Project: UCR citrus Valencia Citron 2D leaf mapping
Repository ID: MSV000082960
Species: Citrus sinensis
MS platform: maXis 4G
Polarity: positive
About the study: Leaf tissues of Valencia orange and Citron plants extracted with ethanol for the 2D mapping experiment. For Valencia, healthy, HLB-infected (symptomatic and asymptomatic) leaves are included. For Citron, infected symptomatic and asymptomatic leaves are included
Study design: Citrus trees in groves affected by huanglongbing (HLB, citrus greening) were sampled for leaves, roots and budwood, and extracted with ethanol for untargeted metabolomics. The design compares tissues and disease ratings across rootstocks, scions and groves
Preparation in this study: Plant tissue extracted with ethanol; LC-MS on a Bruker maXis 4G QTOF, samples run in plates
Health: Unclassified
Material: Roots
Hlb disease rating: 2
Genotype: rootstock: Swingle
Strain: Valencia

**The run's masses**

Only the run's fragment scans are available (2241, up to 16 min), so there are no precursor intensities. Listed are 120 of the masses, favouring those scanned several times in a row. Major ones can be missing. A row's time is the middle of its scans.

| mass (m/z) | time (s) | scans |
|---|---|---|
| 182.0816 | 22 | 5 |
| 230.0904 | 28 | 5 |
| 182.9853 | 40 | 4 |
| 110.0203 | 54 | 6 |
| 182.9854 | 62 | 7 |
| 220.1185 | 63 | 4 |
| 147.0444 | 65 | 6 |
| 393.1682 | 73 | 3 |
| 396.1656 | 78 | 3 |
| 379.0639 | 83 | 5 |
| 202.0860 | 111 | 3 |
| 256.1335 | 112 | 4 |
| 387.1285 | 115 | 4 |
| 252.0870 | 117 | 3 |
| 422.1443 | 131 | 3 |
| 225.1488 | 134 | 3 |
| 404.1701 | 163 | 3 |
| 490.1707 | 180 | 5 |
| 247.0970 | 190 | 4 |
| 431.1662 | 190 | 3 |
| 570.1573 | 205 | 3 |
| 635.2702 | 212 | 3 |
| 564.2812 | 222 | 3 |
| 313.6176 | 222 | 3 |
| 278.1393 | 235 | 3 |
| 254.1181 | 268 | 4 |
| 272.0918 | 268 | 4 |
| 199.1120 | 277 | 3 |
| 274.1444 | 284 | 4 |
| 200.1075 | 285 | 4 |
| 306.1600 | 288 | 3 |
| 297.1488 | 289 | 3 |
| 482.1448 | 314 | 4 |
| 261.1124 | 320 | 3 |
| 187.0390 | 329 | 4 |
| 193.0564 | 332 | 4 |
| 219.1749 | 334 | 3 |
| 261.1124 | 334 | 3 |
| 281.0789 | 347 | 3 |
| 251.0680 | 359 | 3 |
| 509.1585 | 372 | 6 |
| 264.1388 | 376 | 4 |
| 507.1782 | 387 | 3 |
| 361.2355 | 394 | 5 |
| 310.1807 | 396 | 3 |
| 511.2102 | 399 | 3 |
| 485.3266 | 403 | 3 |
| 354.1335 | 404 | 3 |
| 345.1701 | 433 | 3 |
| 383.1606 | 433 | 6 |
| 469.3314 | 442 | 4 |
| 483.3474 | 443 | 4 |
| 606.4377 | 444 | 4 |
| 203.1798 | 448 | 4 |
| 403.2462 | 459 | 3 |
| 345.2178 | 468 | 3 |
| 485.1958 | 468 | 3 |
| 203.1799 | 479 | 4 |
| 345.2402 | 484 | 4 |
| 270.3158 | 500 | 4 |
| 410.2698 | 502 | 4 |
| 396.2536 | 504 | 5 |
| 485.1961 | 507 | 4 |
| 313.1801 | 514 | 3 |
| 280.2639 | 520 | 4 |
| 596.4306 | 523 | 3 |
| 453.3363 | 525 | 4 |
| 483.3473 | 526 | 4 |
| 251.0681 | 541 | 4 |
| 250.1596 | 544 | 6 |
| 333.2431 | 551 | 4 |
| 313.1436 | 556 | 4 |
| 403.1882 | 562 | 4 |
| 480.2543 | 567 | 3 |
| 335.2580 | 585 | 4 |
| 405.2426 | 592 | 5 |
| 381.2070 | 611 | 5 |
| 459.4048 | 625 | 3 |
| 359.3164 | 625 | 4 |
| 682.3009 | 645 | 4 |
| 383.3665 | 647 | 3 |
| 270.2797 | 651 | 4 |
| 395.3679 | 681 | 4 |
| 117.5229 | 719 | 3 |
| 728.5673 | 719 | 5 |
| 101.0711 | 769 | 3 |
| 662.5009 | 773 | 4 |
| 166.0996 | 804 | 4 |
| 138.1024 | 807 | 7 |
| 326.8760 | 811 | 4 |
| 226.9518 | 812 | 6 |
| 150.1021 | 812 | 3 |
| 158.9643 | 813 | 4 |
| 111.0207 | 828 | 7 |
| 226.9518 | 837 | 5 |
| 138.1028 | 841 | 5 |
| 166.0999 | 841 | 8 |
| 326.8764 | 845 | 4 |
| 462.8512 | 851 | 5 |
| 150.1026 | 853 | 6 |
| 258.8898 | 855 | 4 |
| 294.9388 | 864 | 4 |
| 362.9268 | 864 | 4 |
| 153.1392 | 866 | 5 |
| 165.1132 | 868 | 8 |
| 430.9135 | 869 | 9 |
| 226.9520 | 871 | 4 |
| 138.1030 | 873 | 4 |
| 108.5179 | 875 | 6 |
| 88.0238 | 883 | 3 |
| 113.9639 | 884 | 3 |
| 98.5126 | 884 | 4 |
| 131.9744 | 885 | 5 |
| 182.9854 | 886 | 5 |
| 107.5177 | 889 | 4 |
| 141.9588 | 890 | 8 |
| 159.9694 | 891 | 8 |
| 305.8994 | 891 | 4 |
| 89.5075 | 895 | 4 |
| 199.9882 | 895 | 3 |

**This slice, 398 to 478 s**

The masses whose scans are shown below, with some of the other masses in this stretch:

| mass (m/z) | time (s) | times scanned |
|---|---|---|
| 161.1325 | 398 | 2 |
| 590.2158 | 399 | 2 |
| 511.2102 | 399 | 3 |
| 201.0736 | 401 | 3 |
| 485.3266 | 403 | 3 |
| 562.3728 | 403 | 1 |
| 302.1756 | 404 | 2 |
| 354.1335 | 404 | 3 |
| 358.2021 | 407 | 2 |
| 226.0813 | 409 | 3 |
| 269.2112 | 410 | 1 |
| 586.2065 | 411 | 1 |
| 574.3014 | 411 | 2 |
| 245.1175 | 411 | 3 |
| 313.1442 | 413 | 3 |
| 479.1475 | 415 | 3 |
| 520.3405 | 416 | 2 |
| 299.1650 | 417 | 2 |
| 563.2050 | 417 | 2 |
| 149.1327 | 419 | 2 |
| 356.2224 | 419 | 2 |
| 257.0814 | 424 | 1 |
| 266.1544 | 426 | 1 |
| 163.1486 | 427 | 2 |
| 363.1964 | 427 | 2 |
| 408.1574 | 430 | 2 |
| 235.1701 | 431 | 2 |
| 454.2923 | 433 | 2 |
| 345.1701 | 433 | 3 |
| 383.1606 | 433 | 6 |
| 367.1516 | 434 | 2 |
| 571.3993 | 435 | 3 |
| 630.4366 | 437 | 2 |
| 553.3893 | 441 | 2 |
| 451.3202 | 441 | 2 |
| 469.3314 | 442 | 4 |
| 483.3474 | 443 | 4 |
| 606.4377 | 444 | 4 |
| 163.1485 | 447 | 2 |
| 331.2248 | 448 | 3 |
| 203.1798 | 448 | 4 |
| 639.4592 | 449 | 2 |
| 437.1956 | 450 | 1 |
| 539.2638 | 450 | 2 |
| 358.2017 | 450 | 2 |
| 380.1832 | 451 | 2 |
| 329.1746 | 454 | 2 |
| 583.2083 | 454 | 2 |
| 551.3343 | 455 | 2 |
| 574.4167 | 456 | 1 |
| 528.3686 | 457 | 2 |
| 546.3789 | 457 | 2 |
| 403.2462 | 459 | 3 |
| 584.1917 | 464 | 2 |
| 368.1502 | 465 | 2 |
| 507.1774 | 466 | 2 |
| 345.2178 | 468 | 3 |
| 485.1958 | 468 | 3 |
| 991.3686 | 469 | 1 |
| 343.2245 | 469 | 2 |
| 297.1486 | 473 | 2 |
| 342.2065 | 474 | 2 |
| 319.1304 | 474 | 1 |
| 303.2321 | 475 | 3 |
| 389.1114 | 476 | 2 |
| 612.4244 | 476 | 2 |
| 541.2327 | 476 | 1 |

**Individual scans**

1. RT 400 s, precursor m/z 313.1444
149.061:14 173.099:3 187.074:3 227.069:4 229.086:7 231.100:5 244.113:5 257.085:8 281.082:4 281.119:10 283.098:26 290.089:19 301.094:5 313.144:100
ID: Ion formula probably C19H21O4+. Estimated probability 0.75.
Annotated peaks: 313.144 C19H21O4+ precursor | 283.098 C17H15O4+ (C2H6 lost) | 281.119 C18H17O3+ (CH4O lost) | 231.100 C14H15O3+ (C5H6O lost) | 229.086 C14H13O3+ (C5H8O lost) | 227.069 C14H11O3+ (C5H10O lost) | 149.061 C9H9O2+ (C10H12O2 lost)

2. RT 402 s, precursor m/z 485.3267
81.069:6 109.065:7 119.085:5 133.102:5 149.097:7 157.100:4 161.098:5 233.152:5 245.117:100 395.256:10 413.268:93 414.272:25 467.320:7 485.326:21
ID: Likely formula C30H44O5 ([M+H]+, ion C30H45O5+). Estimated probability 0.77.
Annotated peaks: 485.326 C30H45O5+ precursor | 467.320 C30H43O4+ (H2O lost) | 413.268 C26H37O4+ (C4H8O lost) | 395.256 C26H35O3+ (C4H10O2 lost) | 245.117 C15H17O3+ | 161.098 C11H13O+ | 157.100 C12H13+ | 149.097 C10H13O+ | 133.102 C10H13+ | 119.085 C9H11+ | 109.065 C7H9O+ | 81.069 C6H9+

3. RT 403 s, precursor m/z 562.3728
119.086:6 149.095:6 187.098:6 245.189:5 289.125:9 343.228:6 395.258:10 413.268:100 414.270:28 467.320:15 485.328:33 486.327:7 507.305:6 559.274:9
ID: Likely formula C32H48O7 ([M+NH4]+, ion C32H52NO7+). Estimated probability 0.92.
Annotated peaks: 485.328 C30H45O5+ (C2H7NO2 lost) | 467.320 C30H43O4+ | 413.268 C26H37O4+ (C6H15NO3 lost) | 343.228 C22H31O3+ | 289.125 C20H17O2+ | 245.189 C17H25O+ | 187.098 C9H15O4+ | 149.095 C10H13O+ | 119.086 C9H11+

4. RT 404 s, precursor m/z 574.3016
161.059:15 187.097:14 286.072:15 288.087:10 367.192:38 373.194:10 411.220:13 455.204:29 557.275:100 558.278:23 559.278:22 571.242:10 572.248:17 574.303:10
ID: Mass differences fit NH3 to 557.275. No confident formula. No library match.

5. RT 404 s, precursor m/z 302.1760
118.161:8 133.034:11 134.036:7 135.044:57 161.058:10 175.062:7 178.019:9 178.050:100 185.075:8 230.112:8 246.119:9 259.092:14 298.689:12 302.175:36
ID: Ion formula probably C18H24NO3+. Estimated probability 0.60.
Annotated peaks: 302.175 C18H24NO3+ precursor | 178.050 C9H8NO3+ (C9H16 lost) | 135.044 C8H7O2+ (C10H17NO lost)

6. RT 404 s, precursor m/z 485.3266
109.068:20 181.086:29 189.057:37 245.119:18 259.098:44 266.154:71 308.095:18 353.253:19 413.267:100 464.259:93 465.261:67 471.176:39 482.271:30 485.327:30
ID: Ion formula probably C30H45O5+. This scan alone may not settle the call. Much of the strong signal is not assigned to this ion.

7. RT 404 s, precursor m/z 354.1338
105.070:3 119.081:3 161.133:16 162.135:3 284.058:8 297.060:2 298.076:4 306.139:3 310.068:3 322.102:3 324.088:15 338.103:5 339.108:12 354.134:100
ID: Ion formula probably C20H20NO5+.

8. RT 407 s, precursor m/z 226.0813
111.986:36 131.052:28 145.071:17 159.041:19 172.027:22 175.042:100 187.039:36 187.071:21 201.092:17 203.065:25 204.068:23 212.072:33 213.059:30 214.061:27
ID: No confident formula. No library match.

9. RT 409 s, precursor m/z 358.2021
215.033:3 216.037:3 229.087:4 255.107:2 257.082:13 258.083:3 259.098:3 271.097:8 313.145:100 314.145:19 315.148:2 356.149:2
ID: The ion is C21H28NO4+. Estimated probability 0.96.
Annotated peaks: 313.145 C19H21O4+ (C2H7N lost) | 271.097 C16H15O4+ (C5H13N lost) | 257.082 C15H13O4+ (C6H15N lost) | 229.087 C14H13O3+ (C7H15NO lost)

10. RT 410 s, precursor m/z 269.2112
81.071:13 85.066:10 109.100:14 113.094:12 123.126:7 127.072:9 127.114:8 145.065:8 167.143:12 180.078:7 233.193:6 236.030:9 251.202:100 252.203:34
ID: The ion is C16H29O3+. Estimated probability 0.93.
Annotated peaks: 251.202 C16H27O2+ (H2O lost) | 167.143 C11H19O+ (C5H10O2 lost) | 85.066 C5H9O+ (C11H20O2 lost) | 81.071 C6H9+ (C10H20O3 lost)
Structure candidates for C16H28O3 [M+H]+, most likely first: NP45, CC1(C)CCCC2(C)C1CCC(C)(O)C2CC(=O)O, p=19% | not listed, p=81%

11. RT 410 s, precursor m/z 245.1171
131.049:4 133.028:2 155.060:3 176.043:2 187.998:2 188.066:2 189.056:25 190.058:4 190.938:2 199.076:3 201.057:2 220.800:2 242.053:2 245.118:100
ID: Tentatively Osthole, COc1ccc2ccc(=O)oc2c1CC=C(C)C or a related isomer (C15H16O3, [M+H]+). Estimated probability 0.63. Class: Coumarins and derivatives.
Annotated peaks: 245.118 C15H17O3+ precursor | 199.076 C13H11O2+ (C2H6O lost) | 189.056 C11H9O3+ (C4H8 lost) | 133.028 C8H5O2+ (C7H12O lost) | 131.049 C9H7O+ (C6H10O2 lost)
Structure candidates for C15H16O3 [M+H]+, most likely first: Osthole, COc1ccc2ccc(=O)oc2c1CC=C(C)C, p=43% | 2-methoxy-8-(3-methylbut-2-enyl)chromen-4-one, COc1cc(=O)c2cccc(CC=C(C)C)c2o1, p=3% | not listed, p=54%

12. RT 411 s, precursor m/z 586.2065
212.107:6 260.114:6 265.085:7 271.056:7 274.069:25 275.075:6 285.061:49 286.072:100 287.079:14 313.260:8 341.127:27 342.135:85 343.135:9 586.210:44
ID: Likely formula C33H31NO9 ([M+H]+, ion C33H32NO9+). Estimated probability 0.92. Class: Quinolines and derivatives.
Annotated peaks: 586.210 C33H32NO9+ precursor | 343.135 C23H19O3+ | 342.135 C19H20NO5+ | 286.072 C15H12NO5+ | 285.061 C12H13O8+ | 275.075 C11H15O8+ | 265.085 C17H13O3+ | 260.114 C11H18NO6+ | 212.107 C14H14NO+

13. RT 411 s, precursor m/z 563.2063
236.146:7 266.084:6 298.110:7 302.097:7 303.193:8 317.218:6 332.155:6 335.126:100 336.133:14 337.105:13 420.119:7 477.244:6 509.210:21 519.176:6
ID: Likely formula C33H32O7 ([M+Na]+, ion C33H32NaO7+). This scan alone may not settle the call. Estimated probability 0.71.
Annotated peaks: 519.176 C31H28NaO6+ (C2H4O lost)

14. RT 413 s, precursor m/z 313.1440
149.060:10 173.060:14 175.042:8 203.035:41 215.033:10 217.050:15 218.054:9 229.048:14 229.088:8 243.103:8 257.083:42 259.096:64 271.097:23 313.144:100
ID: The ion is C19H21O4+. Estimated probability 0.99.
Annotated peaks: 313.144 C19H21O4+ precursor | 271.097 C16H15O4+ (C3H6 lost) | 259.096 C15H15O4+ (C4H6 lost) | 257.083 C15H13O4+ (C4H8 lost) | 243.103 C15H15O3+ (C4H6O lost) | 229.088 C14H13O3+ (C5H8O lost) | 229.048 C13H9O4+ (C6H12 lost) | 217.050 C12H9O4+ (C7H12 lost) | 215.033 C12H7O4+ (C7H14 lost) | 203.035 C11H7O4+ (C8H14 lost) | 173.060 C11H9O2+ (C8H12O2 lost) | 149.060 C9H9O2+ (C10H12O2 lost)

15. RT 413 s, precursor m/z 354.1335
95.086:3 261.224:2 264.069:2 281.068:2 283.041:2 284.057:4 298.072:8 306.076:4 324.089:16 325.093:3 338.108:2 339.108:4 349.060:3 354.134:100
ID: Ion formula probably C20H20NO5+. Estimated probability 0.87.
Annotated peaks: 354.134 C20H20NO5+ precursor | 324.089 C18H14NO5+ (C2H6 lost) | 306.076 C18H12NO4+ | 298.072 C16H12NO5+ (C4H8 lost) | 284.057 C15H10NO5+ (C5H10 lost) | 95.086 C7H11+

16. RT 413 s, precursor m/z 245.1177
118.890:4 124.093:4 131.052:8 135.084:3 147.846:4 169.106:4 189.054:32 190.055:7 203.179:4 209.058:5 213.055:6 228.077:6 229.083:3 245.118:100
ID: Tentatively Osthole, COc1ccc2ccc(=O)oc2c1CC=C(C)C or a related isomer (C15H16O3, [M+H]+).

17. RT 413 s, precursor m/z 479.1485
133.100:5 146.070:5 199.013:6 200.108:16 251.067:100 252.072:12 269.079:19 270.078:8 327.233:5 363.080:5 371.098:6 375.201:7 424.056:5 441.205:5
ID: The ion is C28H24NaO6+. This scan alone may not settle the call. Estimated probability 0.94.
Annotated peaks: 269.079 C14H14NaO4+ | 251.067 C14H12NaO3+

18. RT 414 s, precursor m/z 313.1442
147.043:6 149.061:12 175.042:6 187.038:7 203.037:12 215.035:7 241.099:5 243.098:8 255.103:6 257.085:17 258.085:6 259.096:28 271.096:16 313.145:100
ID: Likely formula C19H20O4 ([M+H]+, ion C19H21O4+). Estimated probability 0.83.
Annotated peaks: 313.145 C19H21O4+ precursor | 271.096 C16H15O4+ (C3H6 lost) | 259.096 C15H15O4+ (C4H6 lost) | 255.103 C16H15O3+ (C3H6O lost) | 215.035 C12H7O4+ (C7H14 lost) | 187.038 C11H7O3+ (C8H14O lost) | 149.061 C9H9O2+ (C10H12O2 lost) | 147.043 C9H7O2+ (C10H14O2 lost)

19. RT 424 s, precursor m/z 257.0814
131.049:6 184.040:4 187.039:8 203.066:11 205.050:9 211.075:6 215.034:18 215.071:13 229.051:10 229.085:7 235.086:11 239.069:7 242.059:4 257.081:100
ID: The ion is C15H13O4+. Estimated probability 0.99.
Annotated peaks: 257.081 C15H13O4+ precursor | 239.069 C15H11O3+ (H2O lost) | 229.085 C14H13O3+ (CO lost) | 229.051 C13H9O4+ (C2H4 lost) | 215.071 C13H11O3+ (C2H2O lost) | 215.034 C12H7O4+ (C3H6 lost) | 211.075 C14H11O2+ (CH2O2 lost) | 205.050 C11H9O4+ (C4H4 lost) | 187.039 C11H7O3+ (C4H6O lost) | 131.049 C9H7O+ (C6H6O3 lost)

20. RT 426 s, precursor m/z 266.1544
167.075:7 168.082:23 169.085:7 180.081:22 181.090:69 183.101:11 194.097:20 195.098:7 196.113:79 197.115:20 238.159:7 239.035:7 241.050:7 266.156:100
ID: The ion is C18H20NO+. Estimated probability 1.00.
Annotated peaks: 266.156 C18H20NO+ precursor | 238.159 C17H20N+ (CO lost) | 196.113 C14H14N+ (C4H6O lost) | 194.097 C14H12N+ (C4H8O lost) | 180.081 C13H10N+ (C5H10O lost) | 168.082 C12H10N+ (C6H10O lost)

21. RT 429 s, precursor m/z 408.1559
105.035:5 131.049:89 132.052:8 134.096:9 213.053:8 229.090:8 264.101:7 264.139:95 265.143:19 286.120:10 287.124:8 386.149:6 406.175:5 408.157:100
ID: Likely formula C25H23NO3 ([M+Na]+, ion C25H23NNaO3+). Estimated probability 0.74.
Annotated peaks: 408.157 C25H23NNaO3+ precursor | 286.120 C18H17NNaO+ (C7H6O2 lost) | 264.139 C18H18NO+ (C7H5NaO2 lost) | 134.096 C9H12N+ | 131.049 C9H7O+ | 105.035 C7H5O+

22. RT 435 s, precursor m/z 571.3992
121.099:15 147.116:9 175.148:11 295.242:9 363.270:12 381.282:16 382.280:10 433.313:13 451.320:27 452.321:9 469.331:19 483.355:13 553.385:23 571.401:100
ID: The ion is C35H55O6+. Estimated probability 0.99.
Annotated peaks: 571.401 C35H55O6+ precursor | 553.385 C35H53O5+ (H2O lost) | 469.331 C30H45O4+ (C5H10O2 lost) | 451.320 C30H43O3+ (C5H12O3 lost) | 381.282 C26H37O2+ (C9H18O4 lost) | 363.270 C26H35O+ | 295.242 C22H31+ | 175.148 C13H19+ | 147.116 C11H15+

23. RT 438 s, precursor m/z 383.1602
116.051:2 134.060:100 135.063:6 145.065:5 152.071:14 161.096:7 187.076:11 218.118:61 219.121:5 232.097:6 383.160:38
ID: Likely formula C21H22N2O5 ([M+H]+, ion C21H23N2O5+). Estimated probability 0.95.
Annotated peaks: 383.160 C21H23N2O5+ precursor | 232.097 C13H14NO3+ (C8H9NO2 lost) | 218.118 C13H16NO2+ (C8H7NO3 lost) | 187.076 C12H11O2+ (C9H12N2O3 lost) | 161.096 C11H13O+ | 152.071 C8H10NO2+ | 145.065 C10H9O+ | 134.060 C8H8NO+

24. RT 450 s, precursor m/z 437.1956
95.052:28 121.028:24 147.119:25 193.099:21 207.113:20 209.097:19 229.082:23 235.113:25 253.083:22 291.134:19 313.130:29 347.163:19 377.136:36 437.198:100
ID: Ion formula probably C26H29O6+. Another ion of the same compound would help confirm this.

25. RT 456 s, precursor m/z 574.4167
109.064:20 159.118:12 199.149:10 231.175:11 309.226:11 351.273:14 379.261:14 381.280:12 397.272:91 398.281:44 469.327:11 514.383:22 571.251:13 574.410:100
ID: Low-mass fragments fit 159.118 C12H15+. No confident formula. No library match.

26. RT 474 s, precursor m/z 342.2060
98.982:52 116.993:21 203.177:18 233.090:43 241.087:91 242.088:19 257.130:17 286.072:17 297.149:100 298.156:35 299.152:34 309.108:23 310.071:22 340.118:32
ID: Ion formula probably C21H28NO3+. Much of the strong signal is not assigned to this ion.

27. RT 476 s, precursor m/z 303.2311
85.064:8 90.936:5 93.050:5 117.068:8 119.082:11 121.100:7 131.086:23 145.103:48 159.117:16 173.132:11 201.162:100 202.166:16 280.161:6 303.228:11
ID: The ion is C20H31O2+. Estimated probability 1.00. Class: Prenol lipids.
Annotated peaks: 201.162 C15H21+ (C5H10O2 lost) | 173.132 C13H17+ (C7H14O2 lost) | 159.117 C12H15+ (C8H16O2 lost) | 145.103 C11H13+ (C9H18O2 lost) | 131.086 C10H11+ (C10H20O2 lost) | 85.064 C5H9O+

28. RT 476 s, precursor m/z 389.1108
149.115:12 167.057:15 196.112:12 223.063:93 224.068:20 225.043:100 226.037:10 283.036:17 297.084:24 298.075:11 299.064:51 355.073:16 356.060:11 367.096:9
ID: Likely siloxane background ion. Estimated probability 0.69.

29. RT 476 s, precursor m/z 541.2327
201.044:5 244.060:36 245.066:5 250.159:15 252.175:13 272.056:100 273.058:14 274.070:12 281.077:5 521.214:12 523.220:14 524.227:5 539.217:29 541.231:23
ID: Mass differences fit H2O to 523.220. Formula candidates: C32H33N2O6+, score 0.28. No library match.

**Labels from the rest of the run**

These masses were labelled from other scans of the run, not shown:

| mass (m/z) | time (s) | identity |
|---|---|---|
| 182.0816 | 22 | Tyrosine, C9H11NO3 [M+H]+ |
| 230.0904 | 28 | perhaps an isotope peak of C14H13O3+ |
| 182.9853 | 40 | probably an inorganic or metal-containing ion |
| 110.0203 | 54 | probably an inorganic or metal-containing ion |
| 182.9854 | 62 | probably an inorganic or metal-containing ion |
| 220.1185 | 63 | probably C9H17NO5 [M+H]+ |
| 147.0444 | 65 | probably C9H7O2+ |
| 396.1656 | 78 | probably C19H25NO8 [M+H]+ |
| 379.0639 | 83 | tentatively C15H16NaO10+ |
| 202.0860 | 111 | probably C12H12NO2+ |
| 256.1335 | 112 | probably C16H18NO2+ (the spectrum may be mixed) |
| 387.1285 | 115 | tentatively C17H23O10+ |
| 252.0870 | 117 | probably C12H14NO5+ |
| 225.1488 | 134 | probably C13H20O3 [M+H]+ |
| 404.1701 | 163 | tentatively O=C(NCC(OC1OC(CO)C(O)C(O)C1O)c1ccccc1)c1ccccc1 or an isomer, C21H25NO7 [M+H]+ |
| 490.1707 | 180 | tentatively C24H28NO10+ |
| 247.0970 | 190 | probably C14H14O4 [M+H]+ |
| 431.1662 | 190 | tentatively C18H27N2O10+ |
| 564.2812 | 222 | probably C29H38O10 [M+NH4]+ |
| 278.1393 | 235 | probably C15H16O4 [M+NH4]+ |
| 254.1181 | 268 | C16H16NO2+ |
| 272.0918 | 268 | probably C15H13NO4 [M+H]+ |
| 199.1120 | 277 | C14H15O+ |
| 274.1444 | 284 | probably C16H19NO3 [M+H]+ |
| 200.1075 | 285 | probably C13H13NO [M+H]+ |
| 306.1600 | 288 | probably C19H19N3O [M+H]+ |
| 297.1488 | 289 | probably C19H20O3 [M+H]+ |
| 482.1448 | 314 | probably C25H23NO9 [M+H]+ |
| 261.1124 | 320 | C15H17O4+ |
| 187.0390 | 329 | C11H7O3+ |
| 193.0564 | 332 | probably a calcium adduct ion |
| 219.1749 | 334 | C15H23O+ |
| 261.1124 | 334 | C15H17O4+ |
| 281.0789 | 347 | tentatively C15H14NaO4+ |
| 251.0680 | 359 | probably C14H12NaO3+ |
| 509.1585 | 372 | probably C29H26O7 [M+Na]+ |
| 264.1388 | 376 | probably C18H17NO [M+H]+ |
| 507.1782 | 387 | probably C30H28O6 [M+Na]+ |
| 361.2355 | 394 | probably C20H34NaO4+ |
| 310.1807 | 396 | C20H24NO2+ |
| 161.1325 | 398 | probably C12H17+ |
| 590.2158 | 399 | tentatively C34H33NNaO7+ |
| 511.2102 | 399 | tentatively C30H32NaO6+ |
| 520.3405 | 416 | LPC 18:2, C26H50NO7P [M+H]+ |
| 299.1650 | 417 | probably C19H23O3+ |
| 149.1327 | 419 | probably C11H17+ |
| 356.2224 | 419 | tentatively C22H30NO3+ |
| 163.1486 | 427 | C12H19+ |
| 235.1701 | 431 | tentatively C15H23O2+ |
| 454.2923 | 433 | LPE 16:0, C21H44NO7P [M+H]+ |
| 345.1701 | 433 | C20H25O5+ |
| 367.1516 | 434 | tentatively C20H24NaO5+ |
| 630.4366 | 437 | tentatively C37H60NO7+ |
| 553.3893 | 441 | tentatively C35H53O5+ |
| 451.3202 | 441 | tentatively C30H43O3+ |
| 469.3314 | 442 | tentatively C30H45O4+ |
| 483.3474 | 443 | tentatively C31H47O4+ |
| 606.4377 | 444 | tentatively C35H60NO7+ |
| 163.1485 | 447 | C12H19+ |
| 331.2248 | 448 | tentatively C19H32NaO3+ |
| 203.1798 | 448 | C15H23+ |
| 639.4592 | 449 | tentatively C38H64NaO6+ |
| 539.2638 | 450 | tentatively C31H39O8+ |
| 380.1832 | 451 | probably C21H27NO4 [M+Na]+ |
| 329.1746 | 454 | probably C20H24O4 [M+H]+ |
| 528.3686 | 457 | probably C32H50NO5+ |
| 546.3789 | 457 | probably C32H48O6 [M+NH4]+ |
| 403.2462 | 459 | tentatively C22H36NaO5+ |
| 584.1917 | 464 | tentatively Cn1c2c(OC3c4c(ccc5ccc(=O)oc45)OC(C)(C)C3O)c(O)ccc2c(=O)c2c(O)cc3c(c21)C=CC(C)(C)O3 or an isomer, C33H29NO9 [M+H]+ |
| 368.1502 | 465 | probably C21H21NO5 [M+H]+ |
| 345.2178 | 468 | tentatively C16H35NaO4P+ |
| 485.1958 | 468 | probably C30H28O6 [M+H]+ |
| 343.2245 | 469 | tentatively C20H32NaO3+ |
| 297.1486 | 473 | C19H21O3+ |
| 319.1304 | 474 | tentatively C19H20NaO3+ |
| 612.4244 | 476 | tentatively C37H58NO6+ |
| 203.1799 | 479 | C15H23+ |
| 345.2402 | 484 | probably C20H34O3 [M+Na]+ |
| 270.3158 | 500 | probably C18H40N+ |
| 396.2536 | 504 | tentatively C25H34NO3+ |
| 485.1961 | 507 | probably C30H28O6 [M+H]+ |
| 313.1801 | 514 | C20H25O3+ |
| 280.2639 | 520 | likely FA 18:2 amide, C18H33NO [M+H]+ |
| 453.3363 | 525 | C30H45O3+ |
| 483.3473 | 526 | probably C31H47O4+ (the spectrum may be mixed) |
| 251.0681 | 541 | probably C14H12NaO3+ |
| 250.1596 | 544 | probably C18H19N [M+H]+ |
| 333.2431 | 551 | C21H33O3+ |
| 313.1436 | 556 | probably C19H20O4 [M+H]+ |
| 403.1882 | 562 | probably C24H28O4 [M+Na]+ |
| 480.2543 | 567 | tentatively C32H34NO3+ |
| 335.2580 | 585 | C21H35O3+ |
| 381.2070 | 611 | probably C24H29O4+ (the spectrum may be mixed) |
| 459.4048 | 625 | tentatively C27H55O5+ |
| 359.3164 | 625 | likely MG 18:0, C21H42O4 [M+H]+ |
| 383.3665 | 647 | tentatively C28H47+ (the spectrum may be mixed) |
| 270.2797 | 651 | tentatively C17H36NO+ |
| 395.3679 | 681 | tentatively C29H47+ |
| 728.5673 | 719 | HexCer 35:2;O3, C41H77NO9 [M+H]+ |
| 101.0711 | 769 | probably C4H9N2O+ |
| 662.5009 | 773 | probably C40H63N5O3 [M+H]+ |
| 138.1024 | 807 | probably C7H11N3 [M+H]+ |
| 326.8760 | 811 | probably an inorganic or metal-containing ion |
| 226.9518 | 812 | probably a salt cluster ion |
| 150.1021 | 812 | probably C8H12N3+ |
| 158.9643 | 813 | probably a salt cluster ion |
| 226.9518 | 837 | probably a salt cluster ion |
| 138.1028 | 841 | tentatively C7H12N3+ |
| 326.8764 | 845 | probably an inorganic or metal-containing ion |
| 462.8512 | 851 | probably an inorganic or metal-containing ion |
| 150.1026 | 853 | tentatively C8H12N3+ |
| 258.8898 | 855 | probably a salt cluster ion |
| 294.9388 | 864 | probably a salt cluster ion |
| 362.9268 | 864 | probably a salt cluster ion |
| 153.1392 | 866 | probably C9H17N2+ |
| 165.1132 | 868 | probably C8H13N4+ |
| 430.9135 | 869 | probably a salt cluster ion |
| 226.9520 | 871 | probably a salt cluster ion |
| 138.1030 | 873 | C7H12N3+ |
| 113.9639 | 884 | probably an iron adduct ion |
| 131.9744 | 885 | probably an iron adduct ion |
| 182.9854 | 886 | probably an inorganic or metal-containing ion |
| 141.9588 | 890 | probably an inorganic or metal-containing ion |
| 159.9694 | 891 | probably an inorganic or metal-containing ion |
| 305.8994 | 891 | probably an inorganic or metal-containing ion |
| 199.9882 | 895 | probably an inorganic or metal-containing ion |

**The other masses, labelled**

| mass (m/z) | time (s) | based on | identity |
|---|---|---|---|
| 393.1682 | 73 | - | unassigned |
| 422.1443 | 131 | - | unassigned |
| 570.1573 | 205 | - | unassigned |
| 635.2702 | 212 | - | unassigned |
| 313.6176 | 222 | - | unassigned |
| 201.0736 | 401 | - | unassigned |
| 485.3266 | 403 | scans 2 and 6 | probably C30H44O5 [M+H]+ |
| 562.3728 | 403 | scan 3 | probably C32H48O7 [M+NH4]+ |
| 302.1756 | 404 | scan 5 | tentatively C18H24NO3+ |
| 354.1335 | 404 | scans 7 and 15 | tentatively C20H20NO5+ |
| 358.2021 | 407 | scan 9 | C21H28NO4+ |
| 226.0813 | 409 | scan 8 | unassigned |
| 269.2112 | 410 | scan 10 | C16H29O3+ |
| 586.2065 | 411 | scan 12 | probably C33H31NO9 [M+H]+ |
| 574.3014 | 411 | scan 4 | unassigned |
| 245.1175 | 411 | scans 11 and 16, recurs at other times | tentatively Osthole or an isomer, C15H16O3 [M+H]+ (perhaps background, or a peak's tail) |
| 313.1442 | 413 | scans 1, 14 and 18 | probably C19H20O4 [M+H]+ |
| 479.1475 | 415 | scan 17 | probably C28H24NaO6+ |
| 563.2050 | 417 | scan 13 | probably C33H32O7 [M+Na]+ |
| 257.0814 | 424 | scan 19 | C15H13O4+ |
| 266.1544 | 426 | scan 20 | C18H20NO+ |
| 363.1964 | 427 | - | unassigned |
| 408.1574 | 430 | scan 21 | probably C25H23NO3 [M+Na]+ |
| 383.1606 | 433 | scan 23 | probably C21H22N2O5 [M+H]+ |
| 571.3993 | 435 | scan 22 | C35H55O6+ |
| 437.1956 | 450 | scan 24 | tentatively C26H29O6+ |
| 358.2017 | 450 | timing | probably [M+H]+ of the molecule that gives 380.1832 (C21H27NO4) |
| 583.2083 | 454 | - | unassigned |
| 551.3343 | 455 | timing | probably [M+Na]+ of the molecule that gives 546.3789 (C32H48O6) |
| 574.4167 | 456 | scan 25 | unassigned |
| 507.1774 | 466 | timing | probably [M+Na]+ of the molecule that gives 485.1958 (C30H28O6) |
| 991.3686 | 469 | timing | probably [2M+Na]+ of the molecule that gives 485.1958 (C30H28O6) |
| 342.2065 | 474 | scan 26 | tentatively C21H28NO3+ (the spectrum may be mixed) |
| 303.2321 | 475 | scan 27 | C20H31O2+ |
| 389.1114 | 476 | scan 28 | probably a siloxane background ion |
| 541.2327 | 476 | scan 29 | unassigned |
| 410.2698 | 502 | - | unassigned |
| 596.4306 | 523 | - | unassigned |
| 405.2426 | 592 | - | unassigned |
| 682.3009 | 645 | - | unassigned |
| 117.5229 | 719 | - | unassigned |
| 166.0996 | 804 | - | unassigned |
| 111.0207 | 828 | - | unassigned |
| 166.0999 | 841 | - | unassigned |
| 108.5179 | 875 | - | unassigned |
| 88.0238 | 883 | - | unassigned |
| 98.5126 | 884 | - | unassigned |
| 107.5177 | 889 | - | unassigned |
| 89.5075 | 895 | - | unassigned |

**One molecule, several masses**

- At 451 s, 2 masses probably come from one molecule, C21H27NO4: 380.1832 [M+Na]+ and 358.2017 [M+H]+.
- At 457 s, 2 masses probably come from one molecule, C32H48O6: 546.3789 [M+NH4]+ and 551.3343 [M+Na]+.
- At 468 s, 3 masses probably come from one molecule, C30H28O6: 485.1958 [M+H]+, 507.1774 [M+Na]+ and 991.3686 [2M+Na]+.